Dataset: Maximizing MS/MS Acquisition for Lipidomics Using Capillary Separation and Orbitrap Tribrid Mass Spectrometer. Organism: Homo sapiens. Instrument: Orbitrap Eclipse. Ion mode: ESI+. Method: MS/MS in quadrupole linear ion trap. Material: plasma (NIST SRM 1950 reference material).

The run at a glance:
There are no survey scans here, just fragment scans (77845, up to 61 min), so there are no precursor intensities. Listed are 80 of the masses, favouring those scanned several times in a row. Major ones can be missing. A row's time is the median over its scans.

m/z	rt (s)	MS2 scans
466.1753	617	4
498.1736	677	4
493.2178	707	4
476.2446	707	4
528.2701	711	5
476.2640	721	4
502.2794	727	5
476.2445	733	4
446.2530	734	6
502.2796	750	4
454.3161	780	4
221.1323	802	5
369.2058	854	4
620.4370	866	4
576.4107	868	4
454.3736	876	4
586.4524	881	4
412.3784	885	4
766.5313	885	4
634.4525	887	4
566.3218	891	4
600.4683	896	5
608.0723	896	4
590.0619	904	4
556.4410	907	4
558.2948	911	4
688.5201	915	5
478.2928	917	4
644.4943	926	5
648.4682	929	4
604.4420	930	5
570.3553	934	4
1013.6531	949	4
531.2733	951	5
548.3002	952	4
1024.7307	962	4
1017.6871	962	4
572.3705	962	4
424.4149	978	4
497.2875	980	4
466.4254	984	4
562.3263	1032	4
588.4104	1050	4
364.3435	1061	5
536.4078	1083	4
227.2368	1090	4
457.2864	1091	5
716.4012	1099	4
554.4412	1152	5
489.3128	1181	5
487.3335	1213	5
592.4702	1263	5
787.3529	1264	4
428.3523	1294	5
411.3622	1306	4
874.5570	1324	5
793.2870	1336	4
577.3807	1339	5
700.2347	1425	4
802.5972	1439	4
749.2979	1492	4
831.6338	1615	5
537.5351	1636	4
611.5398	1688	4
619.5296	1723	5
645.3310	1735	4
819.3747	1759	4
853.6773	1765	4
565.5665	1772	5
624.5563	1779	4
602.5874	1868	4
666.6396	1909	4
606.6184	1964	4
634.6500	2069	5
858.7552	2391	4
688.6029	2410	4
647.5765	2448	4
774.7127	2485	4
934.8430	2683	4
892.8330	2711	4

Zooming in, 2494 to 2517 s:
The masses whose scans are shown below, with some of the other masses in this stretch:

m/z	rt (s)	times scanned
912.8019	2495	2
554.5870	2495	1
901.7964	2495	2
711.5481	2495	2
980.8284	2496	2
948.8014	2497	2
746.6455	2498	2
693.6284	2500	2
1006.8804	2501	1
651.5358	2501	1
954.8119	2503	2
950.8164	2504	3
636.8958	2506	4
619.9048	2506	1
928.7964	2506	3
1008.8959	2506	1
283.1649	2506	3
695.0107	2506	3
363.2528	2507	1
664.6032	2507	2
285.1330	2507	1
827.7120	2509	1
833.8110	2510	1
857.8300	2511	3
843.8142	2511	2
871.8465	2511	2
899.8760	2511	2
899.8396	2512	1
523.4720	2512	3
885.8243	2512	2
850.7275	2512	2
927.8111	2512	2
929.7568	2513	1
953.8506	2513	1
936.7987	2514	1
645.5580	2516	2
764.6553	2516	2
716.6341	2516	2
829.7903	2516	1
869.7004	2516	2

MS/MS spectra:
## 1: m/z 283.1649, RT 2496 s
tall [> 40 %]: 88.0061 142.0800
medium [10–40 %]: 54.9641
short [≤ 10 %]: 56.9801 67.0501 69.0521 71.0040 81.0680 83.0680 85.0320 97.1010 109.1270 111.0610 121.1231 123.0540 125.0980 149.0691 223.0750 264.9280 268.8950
Best ion formula, uncertain: C14H23N2O4+. This scan alone may not settle the call. Much of the strong signal is not assigned to this ion.

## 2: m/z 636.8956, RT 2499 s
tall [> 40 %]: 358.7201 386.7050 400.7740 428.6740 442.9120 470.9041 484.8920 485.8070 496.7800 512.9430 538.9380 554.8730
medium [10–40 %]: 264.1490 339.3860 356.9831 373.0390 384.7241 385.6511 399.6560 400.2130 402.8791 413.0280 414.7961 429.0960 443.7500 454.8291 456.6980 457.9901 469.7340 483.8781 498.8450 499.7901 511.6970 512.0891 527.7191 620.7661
Likely inorganic or metal-containing ion.

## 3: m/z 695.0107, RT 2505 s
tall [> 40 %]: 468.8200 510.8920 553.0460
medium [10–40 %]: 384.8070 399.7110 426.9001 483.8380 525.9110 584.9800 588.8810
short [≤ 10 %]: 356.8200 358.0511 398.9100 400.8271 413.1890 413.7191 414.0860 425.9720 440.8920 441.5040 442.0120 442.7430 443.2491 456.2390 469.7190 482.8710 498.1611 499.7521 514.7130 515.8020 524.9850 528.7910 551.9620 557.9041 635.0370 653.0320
Likely inorganic or metal-containing ion.

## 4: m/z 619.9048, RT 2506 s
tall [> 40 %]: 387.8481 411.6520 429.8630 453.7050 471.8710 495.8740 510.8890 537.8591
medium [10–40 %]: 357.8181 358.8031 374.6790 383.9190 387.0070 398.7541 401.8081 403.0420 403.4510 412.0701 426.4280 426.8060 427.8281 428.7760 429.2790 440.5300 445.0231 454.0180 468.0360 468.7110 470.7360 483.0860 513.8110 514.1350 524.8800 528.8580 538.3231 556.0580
Likely inorganic or metal-containing ion.

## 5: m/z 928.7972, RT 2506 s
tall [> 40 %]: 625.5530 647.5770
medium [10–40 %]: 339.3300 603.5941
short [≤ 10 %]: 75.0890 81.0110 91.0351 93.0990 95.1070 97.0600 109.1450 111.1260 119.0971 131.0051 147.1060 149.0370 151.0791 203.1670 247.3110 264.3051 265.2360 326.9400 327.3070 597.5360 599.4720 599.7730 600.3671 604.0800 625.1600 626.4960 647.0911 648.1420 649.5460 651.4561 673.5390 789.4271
Best ion formula, uncertain: C58H106NO7+.

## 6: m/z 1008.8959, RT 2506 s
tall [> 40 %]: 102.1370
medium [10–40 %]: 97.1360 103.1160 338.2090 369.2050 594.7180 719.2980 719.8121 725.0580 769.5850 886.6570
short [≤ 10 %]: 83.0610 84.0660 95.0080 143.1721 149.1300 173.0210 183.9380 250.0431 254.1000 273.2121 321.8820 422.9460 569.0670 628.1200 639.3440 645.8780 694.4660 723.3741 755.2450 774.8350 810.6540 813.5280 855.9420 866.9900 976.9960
Best ion formula, uncertain: C65H118NO6+. Much of the strong signal is not assigned to this ion.

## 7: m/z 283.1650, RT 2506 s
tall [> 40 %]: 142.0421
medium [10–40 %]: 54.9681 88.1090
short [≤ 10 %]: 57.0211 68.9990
Best ion formula, uncertain: C14H23N2O4+. This scan alone may not settle the call.

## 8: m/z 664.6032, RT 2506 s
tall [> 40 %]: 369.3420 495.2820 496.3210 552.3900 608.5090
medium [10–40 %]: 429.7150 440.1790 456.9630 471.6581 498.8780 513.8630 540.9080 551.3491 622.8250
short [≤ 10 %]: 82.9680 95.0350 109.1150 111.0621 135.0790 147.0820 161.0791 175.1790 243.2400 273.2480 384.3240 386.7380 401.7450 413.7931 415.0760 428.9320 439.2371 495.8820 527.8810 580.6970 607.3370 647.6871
Best ion formula, uncertain: C45H78NO2+. This scan alone may not settle the call. Much of the strong signal is not assigned to this ion.

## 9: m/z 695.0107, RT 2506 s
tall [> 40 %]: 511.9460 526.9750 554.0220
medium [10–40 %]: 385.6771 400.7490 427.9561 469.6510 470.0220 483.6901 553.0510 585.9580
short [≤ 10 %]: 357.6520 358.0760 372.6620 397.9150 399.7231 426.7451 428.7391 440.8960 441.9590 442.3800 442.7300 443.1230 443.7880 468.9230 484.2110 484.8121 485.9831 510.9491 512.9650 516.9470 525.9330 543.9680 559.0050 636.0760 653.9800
Likely inorganic or metal-containing ion.

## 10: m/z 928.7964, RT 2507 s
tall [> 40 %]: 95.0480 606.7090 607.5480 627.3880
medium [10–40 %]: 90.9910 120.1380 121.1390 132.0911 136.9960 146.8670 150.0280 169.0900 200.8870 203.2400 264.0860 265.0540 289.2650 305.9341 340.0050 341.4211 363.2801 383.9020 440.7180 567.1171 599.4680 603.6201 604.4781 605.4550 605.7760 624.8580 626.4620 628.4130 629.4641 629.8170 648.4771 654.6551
Best ion formula, uncertain: C58H106NO7+. Much of the strong signal is not assigned to this ion.

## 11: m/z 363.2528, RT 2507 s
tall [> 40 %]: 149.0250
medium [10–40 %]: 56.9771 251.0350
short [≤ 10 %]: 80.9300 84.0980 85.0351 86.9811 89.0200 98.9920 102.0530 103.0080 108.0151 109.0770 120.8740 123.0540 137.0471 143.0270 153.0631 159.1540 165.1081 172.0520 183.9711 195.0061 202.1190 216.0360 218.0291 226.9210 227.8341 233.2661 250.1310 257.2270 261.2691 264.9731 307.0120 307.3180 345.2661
Best ion formula, uncertain: C22H35O4+. Much of the strong signal is not assigned to this ion.

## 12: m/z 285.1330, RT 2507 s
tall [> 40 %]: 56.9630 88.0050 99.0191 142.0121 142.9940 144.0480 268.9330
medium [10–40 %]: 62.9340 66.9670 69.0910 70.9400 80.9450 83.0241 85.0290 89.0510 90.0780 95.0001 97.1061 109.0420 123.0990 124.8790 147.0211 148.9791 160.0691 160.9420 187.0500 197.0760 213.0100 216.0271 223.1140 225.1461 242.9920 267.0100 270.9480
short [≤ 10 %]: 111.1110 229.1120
No annotation.

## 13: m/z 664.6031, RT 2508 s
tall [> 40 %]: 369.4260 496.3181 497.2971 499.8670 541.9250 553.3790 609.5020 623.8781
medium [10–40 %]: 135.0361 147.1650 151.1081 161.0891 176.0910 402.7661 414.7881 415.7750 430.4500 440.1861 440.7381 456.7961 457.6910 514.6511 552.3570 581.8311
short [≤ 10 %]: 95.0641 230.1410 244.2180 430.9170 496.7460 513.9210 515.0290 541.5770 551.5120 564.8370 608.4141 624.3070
Best ion formula, uncertain: C45H78NO2+. This scan alone may not settle the call. Much of the strong signal is not assigned to this ion.

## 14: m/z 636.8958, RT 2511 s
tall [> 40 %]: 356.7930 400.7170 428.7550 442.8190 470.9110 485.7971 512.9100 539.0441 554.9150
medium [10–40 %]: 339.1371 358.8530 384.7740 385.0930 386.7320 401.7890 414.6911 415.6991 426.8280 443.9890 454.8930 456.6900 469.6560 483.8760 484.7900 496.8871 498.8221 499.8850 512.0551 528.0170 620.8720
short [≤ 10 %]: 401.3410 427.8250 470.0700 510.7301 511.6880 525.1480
Likely inorganic or metal-containing ion.

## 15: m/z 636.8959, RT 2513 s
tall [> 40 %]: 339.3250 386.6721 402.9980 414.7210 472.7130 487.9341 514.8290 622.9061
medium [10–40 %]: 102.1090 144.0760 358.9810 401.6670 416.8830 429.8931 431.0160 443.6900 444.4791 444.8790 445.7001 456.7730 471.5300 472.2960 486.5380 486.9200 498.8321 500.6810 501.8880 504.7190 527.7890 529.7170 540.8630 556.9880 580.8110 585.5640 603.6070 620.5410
Likely inorganic or metal-containing ion.

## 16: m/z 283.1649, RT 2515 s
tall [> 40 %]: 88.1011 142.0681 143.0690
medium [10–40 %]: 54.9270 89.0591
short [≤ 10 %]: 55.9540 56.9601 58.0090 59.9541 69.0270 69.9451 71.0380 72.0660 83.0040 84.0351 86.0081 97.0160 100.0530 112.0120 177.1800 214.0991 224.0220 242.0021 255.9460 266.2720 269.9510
Best ion formula, uncertain: C14H23N2O4+. This scan alone may not settle the call. Much of the strong signal is not assigned to this ion.

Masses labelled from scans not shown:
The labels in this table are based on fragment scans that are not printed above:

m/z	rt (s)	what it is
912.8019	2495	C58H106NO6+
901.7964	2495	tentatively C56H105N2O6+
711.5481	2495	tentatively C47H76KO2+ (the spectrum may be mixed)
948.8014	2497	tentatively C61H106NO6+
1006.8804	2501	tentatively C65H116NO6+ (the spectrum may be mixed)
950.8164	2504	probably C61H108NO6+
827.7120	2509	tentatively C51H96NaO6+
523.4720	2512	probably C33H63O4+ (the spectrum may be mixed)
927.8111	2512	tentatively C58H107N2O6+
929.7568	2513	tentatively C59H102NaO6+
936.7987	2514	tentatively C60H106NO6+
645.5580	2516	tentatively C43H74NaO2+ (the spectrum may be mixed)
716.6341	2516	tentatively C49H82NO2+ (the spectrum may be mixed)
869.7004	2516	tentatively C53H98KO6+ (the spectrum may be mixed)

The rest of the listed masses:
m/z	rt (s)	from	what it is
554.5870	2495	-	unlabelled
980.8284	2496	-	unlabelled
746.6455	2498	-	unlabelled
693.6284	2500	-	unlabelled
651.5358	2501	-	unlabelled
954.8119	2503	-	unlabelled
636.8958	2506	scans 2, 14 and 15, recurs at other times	probably an inorganic or metal-containing ion (perhaps background, or a peak's tail)
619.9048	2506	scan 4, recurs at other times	probably an inorganic or metal-containing ion (perhaps background, or a peak's tail)
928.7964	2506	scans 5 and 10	tentatively C58H106NO7+
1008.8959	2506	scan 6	tentatively C65H118NO6+ (the spectrum may be mixed)
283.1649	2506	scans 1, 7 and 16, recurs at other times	tentatively C14H23N2O4+ (the spectrum may be mixed) (perhaps background, or a peak's tail)
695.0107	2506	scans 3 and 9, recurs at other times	probably an inorganic or metal-containing ion (perhaps background, or a peak's tail)
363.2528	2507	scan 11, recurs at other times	tentatively C22H35O4+ (the spectrum may be mixed) (perhaps background, or a peak's tail)
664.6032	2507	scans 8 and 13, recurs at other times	tentatively C45H78NO2+ (the spectrum may be mixed) (perhaps background, or a peak's tail)
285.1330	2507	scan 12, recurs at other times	unlabelled (perhaps background, or a peak's tail)
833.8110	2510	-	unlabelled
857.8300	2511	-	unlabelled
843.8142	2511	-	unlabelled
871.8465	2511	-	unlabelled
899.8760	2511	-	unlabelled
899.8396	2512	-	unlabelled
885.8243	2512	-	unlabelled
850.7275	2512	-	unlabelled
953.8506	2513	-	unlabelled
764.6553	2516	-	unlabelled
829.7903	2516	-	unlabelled